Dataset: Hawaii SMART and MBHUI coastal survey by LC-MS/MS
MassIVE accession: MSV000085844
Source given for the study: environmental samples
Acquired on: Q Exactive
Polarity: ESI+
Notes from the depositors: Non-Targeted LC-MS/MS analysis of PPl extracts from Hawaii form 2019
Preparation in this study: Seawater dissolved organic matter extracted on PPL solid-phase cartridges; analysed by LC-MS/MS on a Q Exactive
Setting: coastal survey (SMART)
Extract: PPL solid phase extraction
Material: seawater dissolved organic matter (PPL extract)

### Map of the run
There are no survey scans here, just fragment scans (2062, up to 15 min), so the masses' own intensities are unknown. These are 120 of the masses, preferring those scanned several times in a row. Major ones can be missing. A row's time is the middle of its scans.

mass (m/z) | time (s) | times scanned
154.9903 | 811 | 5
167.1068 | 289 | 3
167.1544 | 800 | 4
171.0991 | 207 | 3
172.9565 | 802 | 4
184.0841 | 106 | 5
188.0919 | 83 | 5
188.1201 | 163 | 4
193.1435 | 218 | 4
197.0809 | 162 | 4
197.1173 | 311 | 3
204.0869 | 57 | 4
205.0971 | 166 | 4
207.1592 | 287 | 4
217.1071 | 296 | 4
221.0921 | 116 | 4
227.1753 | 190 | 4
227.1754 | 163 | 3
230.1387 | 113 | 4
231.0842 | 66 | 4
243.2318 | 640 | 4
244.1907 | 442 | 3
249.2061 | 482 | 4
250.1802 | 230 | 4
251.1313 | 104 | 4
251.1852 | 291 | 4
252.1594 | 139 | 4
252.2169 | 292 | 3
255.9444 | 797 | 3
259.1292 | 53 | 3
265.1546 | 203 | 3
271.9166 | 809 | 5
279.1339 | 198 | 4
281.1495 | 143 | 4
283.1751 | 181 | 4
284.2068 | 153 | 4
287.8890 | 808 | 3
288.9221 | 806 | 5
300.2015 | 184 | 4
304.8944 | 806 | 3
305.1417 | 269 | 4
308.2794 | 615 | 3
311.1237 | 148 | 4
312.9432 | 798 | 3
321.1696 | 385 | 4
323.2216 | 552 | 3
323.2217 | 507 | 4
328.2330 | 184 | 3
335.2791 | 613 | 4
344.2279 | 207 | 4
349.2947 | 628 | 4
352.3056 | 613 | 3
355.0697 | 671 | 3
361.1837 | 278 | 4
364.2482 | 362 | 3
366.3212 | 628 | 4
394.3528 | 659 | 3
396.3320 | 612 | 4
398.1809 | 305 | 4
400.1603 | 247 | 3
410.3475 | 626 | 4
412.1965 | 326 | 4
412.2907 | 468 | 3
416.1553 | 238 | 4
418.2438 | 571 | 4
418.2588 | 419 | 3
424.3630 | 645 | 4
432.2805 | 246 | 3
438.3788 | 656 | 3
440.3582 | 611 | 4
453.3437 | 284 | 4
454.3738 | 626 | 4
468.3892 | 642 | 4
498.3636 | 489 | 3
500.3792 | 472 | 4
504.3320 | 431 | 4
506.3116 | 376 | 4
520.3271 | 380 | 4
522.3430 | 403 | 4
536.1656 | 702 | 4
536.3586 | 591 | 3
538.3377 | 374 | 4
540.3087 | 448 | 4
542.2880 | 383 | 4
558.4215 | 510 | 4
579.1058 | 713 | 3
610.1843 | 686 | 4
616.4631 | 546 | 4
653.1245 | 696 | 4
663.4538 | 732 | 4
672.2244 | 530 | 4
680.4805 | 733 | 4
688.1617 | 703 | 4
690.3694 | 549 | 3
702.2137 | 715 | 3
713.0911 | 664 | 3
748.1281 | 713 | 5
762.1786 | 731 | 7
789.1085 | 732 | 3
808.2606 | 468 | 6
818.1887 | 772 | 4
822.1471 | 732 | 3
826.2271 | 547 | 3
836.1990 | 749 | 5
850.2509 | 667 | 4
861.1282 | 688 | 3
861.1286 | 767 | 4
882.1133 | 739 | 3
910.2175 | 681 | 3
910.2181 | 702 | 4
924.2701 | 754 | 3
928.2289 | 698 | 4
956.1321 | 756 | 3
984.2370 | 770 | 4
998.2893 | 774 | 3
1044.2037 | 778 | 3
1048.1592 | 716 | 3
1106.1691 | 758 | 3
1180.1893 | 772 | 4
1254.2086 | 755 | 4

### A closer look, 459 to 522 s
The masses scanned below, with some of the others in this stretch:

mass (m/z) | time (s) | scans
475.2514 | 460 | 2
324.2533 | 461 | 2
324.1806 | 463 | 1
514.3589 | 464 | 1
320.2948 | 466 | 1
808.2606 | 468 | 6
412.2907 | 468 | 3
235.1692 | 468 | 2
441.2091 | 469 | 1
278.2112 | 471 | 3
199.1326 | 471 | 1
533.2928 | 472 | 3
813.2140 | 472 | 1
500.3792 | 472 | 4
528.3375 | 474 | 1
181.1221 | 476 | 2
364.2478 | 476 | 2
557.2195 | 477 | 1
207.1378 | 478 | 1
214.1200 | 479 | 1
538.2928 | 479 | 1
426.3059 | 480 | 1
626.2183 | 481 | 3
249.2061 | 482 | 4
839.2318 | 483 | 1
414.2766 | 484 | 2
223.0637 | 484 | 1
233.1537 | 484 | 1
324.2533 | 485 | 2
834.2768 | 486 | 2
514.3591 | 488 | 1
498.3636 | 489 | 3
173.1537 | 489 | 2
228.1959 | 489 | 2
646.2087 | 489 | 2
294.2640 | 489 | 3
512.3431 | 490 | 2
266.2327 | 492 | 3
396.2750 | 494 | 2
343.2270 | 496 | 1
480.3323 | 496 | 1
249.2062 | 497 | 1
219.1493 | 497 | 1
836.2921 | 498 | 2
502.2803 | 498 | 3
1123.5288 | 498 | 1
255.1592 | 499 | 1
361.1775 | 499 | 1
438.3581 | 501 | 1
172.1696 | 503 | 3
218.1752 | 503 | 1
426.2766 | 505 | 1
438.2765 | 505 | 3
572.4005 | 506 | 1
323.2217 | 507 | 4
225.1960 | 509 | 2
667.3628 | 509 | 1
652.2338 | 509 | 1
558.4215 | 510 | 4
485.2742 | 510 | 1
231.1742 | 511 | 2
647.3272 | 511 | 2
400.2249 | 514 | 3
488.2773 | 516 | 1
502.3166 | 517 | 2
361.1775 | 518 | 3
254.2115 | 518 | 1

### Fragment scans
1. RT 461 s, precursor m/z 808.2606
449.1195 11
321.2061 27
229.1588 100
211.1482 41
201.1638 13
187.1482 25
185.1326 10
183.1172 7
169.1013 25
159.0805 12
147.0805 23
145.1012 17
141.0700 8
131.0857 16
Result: By mass alone: 169.1013 C13H13+, 159.0805 C11H11O+, 147.0805 C10H11O+, 145.1012 C11H13+, 141.0700 C11H9+, 131.0857 C10H11+.

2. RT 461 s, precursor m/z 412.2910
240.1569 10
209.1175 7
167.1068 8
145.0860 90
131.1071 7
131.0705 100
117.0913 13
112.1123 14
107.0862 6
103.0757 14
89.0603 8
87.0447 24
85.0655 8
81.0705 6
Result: Likely formula C19H38O8 ([M+NH4]+, ion C19H42NO8+). A better scan would help confirm this. Confidence 0.76.
Peak formulas, by exact mass: 209.1175 = C12H17O3+ | 167.1068 = C10H15O2+ | 145.0860 = C7H13O3+ | 131.1071 = C7H15O2+ | 131.0705 = C6H11O3+ | 117.0913 = C6H13O2+ | 107.0862 = C8H11+ | 103.0757 = C5H11O2+ | 89.0603 = C4H9O2+ | 87.0447 = C4H7O2+ | 85.0655 = C5H9O+ | 81.0705 = C6H9+
Ranked candidates for C19H38O8 [M+NH4]+: CCCCOCCOCCOCCOCCOCCOCCC(=O)OCC, p=0.33 | CCC(C)COCCOCCOCCOCCOCCOCCC(=O)OC, p=0.03 | none of these, p=0.64

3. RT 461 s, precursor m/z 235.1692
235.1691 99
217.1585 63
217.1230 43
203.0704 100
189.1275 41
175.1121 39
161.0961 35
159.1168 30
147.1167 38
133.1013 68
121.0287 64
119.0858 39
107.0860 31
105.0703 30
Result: Likely formula C15H22O2 ([M+H]+, ion C15H23O2+). Confidence 0.84.
Peak formulas, by exact mass: 235.1691 = C15H23O2+ precursor | 217.1585 = C15H21O+ (H2O lost) | 189.1275 = C13H17O+ (C2H6O lost) | 175.1121 = C12H15O+ (C3H8O lost) | 161.0961 = C11H13O+ (C4H10O lost) | 159.1168 = C12H15+ (C3H8O2 lost) | 147.1167 = C11H15+ (C4H8O2 lost) | 133.1013 = C10H13+ | 121.0287 = C7H5O2+ | 119.0858 = C9H11+ | 107.0860 = C8H11+ | 105.0703 = C8H9+

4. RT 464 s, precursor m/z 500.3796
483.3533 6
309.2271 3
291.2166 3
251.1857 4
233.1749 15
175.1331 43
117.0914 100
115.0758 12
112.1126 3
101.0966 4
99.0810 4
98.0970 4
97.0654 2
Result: Likely PPG (8), CC(O)COC(C)COC(C)COC(C)COC(C)COC(C)COC(C)COC(C)CO (C24H50O9, [M+NH4]+). Confidence 0.77. Class: Organooxygen compounds.
Peak formulas, by exact mass: 483.3533 = C24H51O9+ (NH3 lost) | 233.1749 = C12H25O4+ | 175.1331 = C9H19O3+ | 117.0914 = C6H13O2+ | 115.0758 = C6H11O2+ | 99.0810 = C6H11O+
Ranked candidates for C24H50O9 [M+NH4]+: PPG (8), CC(O)COC(C)COC(C)COC(C)COC(C)COC(C)COC(C)COC(C)CO, p=0.77 | OCCCOCCCOCCCOCCCOCCCOCCCOCCCOCCCO, p=0.05 | CC(O)COC(C)COC(C)COC(C)COCC(C)OCC(C)OCC(C)OCC(C)O, p=0.04 | none of these, p=0.14

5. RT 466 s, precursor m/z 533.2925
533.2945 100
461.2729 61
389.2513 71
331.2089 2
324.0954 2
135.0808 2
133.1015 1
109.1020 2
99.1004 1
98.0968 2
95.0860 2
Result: Likely formula C24H46O11 ([M+Na]+, ion C24H46NaO11+). Confidence 0.72.
Peak formulas, by exact mass: 533.2945 = C24H46NaO11+ precursor | 461.2729 = C21H42NaO9+ (C3H4O2 lost) | 389.2513 = C18H38NaO7+

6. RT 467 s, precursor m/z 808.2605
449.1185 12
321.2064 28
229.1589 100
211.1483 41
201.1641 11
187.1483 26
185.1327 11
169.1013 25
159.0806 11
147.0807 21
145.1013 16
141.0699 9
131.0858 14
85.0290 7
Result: By mass alone: 169.1013 C13H13+, 145.1013 C11H13+, 141.0699 C11H9+, 131.0858 C10H11+, 85.0290 C4H5O2+.

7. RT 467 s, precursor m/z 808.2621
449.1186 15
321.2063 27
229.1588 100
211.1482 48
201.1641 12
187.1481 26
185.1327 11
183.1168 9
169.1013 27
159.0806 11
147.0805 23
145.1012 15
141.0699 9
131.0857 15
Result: By mass alone: 169.1013 C13H13+, 147.0805 C10H11O+, 145.1012 C11H13+, 141.0699 C11H9+, 131.0857 C10H11+.

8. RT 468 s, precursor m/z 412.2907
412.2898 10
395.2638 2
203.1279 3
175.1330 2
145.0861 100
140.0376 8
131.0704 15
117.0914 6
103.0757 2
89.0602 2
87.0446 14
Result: Likely formula C19H38O8 ([M+NH4]+, ion C19H42NO8+). Confidence 0.86.
Peak formulas, by exact mass: 412.2898 = C19H42NO8+ precursor | 145.0861 = C7H13O3+ | 131.0704 = C6H11O3+ | 117.0914 = C6H13O2+ | 87.0446 = C4H7O2+

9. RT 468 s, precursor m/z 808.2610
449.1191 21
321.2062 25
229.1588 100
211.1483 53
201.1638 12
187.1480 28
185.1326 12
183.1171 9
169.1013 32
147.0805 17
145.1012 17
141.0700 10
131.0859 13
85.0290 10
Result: By mass alone: 169.1013 C13H13+, 147.0805 C10H11O+, 145.1012 C11H13+, 141.0700 C11H9+, 131.0859 C10H11+, 85.0290 C4H5O2+.

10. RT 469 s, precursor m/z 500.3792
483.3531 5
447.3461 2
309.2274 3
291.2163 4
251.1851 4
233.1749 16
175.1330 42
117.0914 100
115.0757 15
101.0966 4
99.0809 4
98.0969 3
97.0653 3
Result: Likely PPG (8), CC(O)COC(C)COC(C)COC(C)COC(C)COC(C)COC(C)COC(C)CO (C24H50O9, [M+NH4]+). Confidence 0.77. Class: Organooxygen compounds.
Peak formulas, by exact mass: 483.3531 = C24H51O9+ (NH3 lost) | 233.1749 = C12H25O4+ | 175.1330 = C9H19O3+ | 117.0914 = C6H13O2+ | 115.0757 = C6H11O2+ | 99.0809 = C6H11O+
Ranked candidates for C24H50O9 [M+NH4]+: PPG (8), CC(O)COC(C)COC(C)COC(C)COC(C)COC(C)COC(C)COC(C)CO, p=0.77 | OCCCOCCCOCCCOCCCOCCCOCCCOCCCOCCCO, p=0.05 | CC(O)COC(C)COC(C)COC(C)COCC(C)OCC(C)OCC(C)OCC(C)O, p=0.04 | none of these, p=0.14

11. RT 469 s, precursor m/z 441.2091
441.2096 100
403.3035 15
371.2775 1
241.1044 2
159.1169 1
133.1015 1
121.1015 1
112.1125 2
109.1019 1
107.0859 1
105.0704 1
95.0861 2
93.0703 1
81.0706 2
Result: Best ion formula, uncertain: C20H34NaO9+. This ion alone may not settle the call.

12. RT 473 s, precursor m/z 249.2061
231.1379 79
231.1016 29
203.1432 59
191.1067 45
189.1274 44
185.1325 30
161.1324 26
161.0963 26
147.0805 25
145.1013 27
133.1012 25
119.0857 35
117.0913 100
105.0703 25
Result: Best ion formula, uncertain: C13H29O4+. A better scan would help confirm this.

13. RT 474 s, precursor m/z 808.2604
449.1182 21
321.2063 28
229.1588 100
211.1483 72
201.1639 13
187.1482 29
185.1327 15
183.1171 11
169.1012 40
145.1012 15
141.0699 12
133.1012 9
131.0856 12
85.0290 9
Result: By mass alone: 169.1012 C13H13+, 145.1012 C11H13+, 141.0699 C11H9+, 133.1012 C10H13+, 131.0856 C10H11+, 85.0290 C4H5O2+.

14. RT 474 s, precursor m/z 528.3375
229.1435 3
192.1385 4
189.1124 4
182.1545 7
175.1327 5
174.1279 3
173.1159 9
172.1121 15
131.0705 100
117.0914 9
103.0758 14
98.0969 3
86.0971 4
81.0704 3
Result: Appears at about the same time as scan 5, and the two masses fit one molecule, C24H46O11, as [M+Na]+ there and [M+NH4]+ here. So this ion is probably C24H50NO11+.
Peak formulas, by exact mass: 182.1545 = C11H20NO+ | 175.1327 = C9H19O3+ | 172.1121 = C12H14N+ | 131.0705 = C6H11O3+ | 117.0914 = C6H13O2+ | 103.0758 = C5H11O2+

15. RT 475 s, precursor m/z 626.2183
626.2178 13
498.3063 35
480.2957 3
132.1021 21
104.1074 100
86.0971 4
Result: By mass alone: 132.1021 C6H14NO2+, 104.1074 C5H14NO+.

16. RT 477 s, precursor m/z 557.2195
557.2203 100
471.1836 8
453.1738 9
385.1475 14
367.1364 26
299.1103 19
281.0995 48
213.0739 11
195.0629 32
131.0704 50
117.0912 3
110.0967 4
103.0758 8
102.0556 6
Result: Likely CC(O)CC(=O)OC(C)CC(=O)OC(C)CC(=O)OC(C)CC(=O)OC(C)CC(=O)OC(C)CC(=O)O (C24H38O13, [M+Na]+). Confidence 0.73. Class: Carboxylic acids and derivatives.
Peak formulas, by exact mass: 557.2203 = C24H38NaO13+ precursor | 471.1836 = C20H32NaO11+ (C4H6O2 lost) | 453.1738 = C20H30NaO10+ | 385.1475 = C16H26NaO9+ | 367.1364 = C16H24NaO8+ | 299.1103 = C12H20NaO7+ | 281.0995 = C12H18NaO6+ | 213.0739 = C8H14NaO5+ | 195.0629 = C8H12NaO4+ | 131.0704 = C6H11O3+ (*C(C)OC(=O)CC(C)O) | 117.0912 = C6H13O2+ | 103.0758 = C5H11O2+
Ranked candidates for C24H38O13 [M+Na]+: CC(O)CC(=O)OC(C)CC(=O)OC(C)CC(=O)OC(C)CC(=O)OC(C)CC(=O)OC(C)CC(=O)O, p=0.73 | none of these, p=0.27

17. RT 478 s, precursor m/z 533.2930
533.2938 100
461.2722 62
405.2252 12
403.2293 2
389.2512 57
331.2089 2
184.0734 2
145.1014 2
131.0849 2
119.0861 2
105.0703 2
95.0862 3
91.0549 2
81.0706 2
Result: Likely formula C24H46O11 ([M+Na]+, ion C24H46NaO11+). Confidence 0.71.
Peak formulas, by exact mass: 533.2938 = C24H46NaO11+ precursor | 461.2722 = C21H42NaO9+ (C3H4O2 lost) | 389.2512 = C18H38NaO7+ | 95.0862 = C7H11+

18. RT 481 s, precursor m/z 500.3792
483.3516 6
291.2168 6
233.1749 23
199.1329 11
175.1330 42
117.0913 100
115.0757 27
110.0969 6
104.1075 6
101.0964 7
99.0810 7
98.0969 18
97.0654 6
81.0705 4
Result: Likely PPG (8), CC(O)COC(C)COC(C)COC(C)COC(C)COC(C)COC(C)COC(C)CO (C24H50O9, [M+NH4]+). Confidence 0.74. Class: Organooxygen compounds.
Peak formulas, by exact mass: 233.1749 = C12H25O4+ | 199.1329 = C11H19O3+ | 175.1330 = C9H19O3+ | 117.0913 = C6H13O2+ | 115.0757 = C6H11O2+ | 101.0964 = C6H13O+ | 99.0810 = C6H11O+ | 97.0654 = C6H9O+ | 81.0705 = C6H9+
Ranked candidates for C24H50O9 [M+NH4]+: PPG (8), CC(O)COC(C)COC(C)COC(C)COC(C)COC(C)COC(C)COC(C)CO, p=0.74 | OCCCOCCCOCCCOCCCOCCCOCCCOCCCOCCCO, p=0.05 | CC(O)COC(C)COC(C)COC(C)COCC(C)OCC(C)OCC(C)OCC(C)O, p=0.04 | none of these, p=0.17

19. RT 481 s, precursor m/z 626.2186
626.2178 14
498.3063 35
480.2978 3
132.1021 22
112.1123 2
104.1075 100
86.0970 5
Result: By mass alone: 132.1021 C6H14NO2+, 104.1075 C5H14NO+.

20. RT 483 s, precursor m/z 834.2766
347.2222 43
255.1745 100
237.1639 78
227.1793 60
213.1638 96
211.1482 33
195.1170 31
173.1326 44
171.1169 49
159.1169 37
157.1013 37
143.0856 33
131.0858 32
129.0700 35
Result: By mass alone: 173.1326 C13H17+, 171.1169 C13H15+, 159.1169 C12H15+, 157.1013 C12H13+, 143.0856 C11H11+, 131.0858 C10H11+, 129.0700 C10H9+.

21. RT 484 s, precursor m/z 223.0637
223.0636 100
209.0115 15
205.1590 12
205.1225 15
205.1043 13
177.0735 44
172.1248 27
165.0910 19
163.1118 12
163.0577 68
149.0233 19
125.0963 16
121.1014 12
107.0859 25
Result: By mass alone: 125.0963 C8H13O+, 107.0859 C8H11+.

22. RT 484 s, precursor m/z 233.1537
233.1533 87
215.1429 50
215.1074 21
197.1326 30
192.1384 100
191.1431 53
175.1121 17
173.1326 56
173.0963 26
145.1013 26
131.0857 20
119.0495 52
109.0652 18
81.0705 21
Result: The ion is C15H21O2+. Confidence 1.00.
Peak formulas, by exact mass: 233.1533 = C15H21O2+ precursor | 215.1429 = C15H19O+ (H2O lost) | 197.1326 = C15H17+ (2 H2O lost) | 191.1431 = C13H19O+ (C2H2O lost) | 175.1121 = C12H15O+ (C3H6O lost) | 173.1326 = C13H17+ (C2H4O2 lost) | 173.0963 = C12H13O+ (C3H8O lost) | 145.1013 = C11H13+ (C4H8O2 lost) | 131.0857 = C10H11+ | 119.0495 = C8H7O+ | 109.0652 = C7H9O+ | 81.0705 = C6H9+

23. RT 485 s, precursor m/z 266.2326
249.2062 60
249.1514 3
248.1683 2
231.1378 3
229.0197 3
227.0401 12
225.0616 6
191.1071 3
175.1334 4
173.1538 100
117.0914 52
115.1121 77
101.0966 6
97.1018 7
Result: Likely Tri(propylene glycol) butyl ether, CCCCOCC(C)OCC(C)OCC(C)O (C13H28O4, [M+NH4]+). Confidence 0.70. Class: Organooxygen compounds.
Peak formulas, by exact mass: 249.2062 = C13H29O4+ (NH3 lost) | 173.1538 = C10H21O2+ (*C(C)COC(C)COCCCC) | 117.0914 = C6H13O2+ (*CC(C)OCC(C)O) | 115.1121 = C7H15O+ (*C(C)COCCCC) | 101.0966 = C6H13O+ | 97.1018 = C7H13+
Ranked candidates for C13H28O4 [M+NH4]+: Tri(propylene glycol) butyl ether, CCCCOCC(C)OCC(C)OCC(C)O, p=0.70 | 3-[3-(3-butoxypropoxy)propoxy]propan-1-ol, CCCCOCCCOCCCOCCCO, p=0.08 | none of these, p=0.22

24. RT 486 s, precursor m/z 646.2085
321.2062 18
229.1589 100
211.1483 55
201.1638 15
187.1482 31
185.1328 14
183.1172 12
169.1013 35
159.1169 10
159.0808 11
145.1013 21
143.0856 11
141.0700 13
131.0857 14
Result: By mass alone: 169.1013 C13H13+, 159.1169 C12H15+, 145.1013 C11H13+, 143.0856 C11H11+, 141.0700 C11H9+, 131.0857 C10H11+. Ranked ion formulas (unconfirmed): C38H32NO9+ 0.15.

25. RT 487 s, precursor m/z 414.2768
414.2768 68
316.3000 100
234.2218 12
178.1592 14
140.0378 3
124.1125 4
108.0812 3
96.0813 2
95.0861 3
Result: Best ion formula, uncertain: C22H41NO4P+. Confidence 0.53.
Peak formulas, by exact mass: 414.2768 = C22H41NO4P+ precursor | 316.3000 = C22H38N+ (H3PO4 lost) | 234.2218 = C16H28N+ | 178.1592 = C12H20N+ | 124.1125 = C8H14N+

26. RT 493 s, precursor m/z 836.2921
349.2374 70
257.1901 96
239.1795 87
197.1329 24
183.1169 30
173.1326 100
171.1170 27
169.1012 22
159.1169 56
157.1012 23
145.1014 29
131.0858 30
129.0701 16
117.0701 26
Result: By mass alone: 173.1326 C13H17+, 171.1170 C13H15+, 169.1012 C13H13+, 159.1169 C12H15+, 157.1012 C12H13+, 145.1014 C11H13+, 131.0858 C10H11+, 129.0701 C10H9+, 117.0701 C9H9+.

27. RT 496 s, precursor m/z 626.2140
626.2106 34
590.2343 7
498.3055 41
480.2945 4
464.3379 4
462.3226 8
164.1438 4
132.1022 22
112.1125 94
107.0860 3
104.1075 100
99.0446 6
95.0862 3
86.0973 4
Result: By mass alone: 132.1022 C6H14NO2+, 112.1125 C7H14N+, 104.1075 C5H14NO+, 99.0446 C5H7O2+.

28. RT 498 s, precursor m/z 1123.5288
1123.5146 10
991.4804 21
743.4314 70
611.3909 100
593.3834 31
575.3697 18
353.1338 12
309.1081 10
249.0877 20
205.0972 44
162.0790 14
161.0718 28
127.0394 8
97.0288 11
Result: By mass alone: 127.0394 C6H7O3+, 97.0288 C5H5O2+.

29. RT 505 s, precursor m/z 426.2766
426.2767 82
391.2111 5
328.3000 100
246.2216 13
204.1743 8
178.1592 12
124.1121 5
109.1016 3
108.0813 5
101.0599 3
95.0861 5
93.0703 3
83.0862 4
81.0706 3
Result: Neutral losses: H3PO4 to 328.3000. By mass alone: 124.1121 C8H14N+, 108.0813 C7H10N+. Ranked ion formulas (unconfirmed): C23H41NO4P+ 0.24.

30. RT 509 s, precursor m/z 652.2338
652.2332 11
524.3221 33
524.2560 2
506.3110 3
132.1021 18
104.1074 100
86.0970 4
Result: By mass alone: 132.1021 C6H14NO2+, 104.1074 C5H14NO+.

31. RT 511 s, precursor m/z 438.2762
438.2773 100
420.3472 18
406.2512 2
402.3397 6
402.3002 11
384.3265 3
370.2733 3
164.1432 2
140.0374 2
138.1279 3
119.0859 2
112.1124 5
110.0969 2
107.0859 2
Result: Neutral losses: CH4O to 406.2512, HCl to 402.3002. By mass alone: 138.1279 C9H16N+, 119.0859 C9H11+, 112.1124 C7H14N+, 110.0969 C7H12N+, 107.0859 C8H11+.

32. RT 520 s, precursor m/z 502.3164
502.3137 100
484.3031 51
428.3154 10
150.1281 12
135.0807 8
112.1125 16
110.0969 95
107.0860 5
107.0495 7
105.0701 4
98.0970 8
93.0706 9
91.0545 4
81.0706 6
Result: By mass alone: 150.1281 C10H16N+, 135.0807 C9H11O+, 112.1125 C7H14N+, 110.0969 C7H12N+, 107.0860 C8H11+, 107.0495 C7H7O+, 98.0970 C6H12N+, 93.0706 C7H9+, 81.0706 C6H9+.

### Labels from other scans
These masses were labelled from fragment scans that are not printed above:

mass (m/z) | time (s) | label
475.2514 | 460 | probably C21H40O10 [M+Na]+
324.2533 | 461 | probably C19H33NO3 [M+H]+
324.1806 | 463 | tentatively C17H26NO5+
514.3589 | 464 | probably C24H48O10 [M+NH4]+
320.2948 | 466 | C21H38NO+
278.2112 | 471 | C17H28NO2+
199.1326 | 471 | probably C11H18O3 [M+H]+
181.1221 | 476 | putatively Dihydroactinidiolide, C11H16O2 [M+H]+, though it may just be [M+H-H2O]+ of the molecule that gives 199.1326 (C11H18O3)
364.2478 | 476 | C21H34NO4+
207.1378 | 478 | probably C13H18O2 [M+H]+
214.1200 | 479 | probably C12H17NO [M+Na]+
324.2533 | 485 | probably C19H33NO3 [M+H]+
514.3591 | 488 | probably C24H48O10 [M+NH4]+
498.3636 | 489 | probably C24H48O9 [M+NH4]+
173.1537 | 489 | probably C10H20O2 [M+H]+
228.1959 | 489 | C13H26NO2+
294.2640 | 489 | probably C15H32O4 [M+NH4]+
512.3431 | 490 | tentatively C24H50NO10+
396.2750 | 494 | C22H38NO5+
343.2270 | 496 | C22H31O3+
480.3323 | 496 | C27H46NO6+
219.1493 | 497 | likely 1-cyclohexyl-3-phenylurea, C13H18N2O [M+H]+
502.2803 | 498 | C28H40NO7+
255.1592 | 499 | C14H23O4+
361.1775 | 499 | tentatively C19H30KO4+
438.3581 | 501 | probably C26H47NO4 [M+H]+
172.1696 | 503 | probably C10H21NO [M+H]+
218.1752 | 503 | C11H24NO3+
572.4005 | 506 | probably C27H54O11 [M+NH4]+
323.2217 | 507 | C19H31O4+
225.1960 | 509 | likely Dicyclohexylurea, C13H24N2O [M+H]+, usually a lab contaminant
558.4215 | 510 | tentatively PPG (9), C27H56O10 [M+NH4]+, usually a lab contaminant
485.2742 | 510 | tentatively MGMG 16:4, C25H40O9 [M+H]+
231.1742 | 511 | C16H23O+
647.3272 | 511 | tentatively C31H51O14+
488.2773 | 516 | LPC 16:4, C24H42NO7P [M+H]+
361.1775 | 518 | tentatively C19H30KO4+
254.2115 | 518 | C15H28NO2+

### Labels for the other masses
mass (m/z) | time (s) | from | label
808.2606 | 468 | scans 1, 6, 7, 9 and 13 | unlabelled
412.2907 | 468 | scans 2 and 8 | probably C19H38O8 [M+NH4]+
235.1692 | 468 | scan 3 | probably C15H22O2 [M+H]+
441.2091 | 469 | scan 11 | tentatively C20H34NaO9+
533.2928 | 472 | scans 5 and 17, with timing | probably [M+Na]+ of the molecule that gives 528.3375 (C24H46O11)
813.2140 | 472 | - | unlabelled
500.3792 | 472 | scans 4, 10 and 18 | likely PPG (8), C24H50O9 [M+NH4]+, usually a lab contaminant
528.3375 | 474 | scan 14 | probably C24H46O11 [M+NH4]+
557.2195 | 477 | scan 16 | likely CC(O)CC(=O)OC(C)CC(=O)OC(C)CC(=O)OC(C)CC(=O)OC(C)CC(=O)OC(C)CC(=O)O, C24H38O13 [M+Na]+, usually a lab contaminant
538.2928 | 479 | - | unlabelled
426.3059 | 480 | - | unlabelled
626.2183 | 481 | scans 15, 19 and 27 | unlabelled
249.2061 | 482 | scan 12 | tentatively C13H29O4+
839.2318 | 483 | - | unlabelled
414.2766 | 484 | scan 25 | tentatively C22H41NO4P+
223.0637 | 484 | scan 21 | unlabelled
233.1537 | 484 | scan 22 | C15H21O2+
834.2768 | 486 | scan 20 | unlabelled
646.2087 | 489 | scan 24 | unlabelled
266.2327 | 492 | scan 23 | likely Tri(propylene glycol) butyl ether, C13H28O4 [M+NH4]+, usually a lab contaminant
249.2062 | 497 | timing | probably [M+H]+ of the molecule that gives 266.2327 (likely Tri(propylene glycol) butyl ether), usually a lab contaminant
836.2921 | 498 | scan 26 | unlabelled
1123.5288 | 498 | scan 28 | unlabelled
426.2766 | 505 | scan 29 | unlabelled
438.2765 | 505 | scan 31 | unlabelled
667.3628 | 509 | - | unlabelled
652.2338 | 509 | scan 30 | unlabelled
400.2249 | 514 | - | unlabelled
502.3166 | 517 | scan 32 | unlabelled

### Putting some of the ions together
- At 474 s, 2 masses probably come from one molecule, C24H46O11: 528.3375 [M+NH4]+ and 533.2928 [M+Na]+.
- At 492 s, 2 masses probably come from one molecule, likely Tri(propylene glycol) butyl ether (C13H28O4), usually a lab contaminant: 266.2327 [M+NH4]+ and 249.2062 [M+H]+.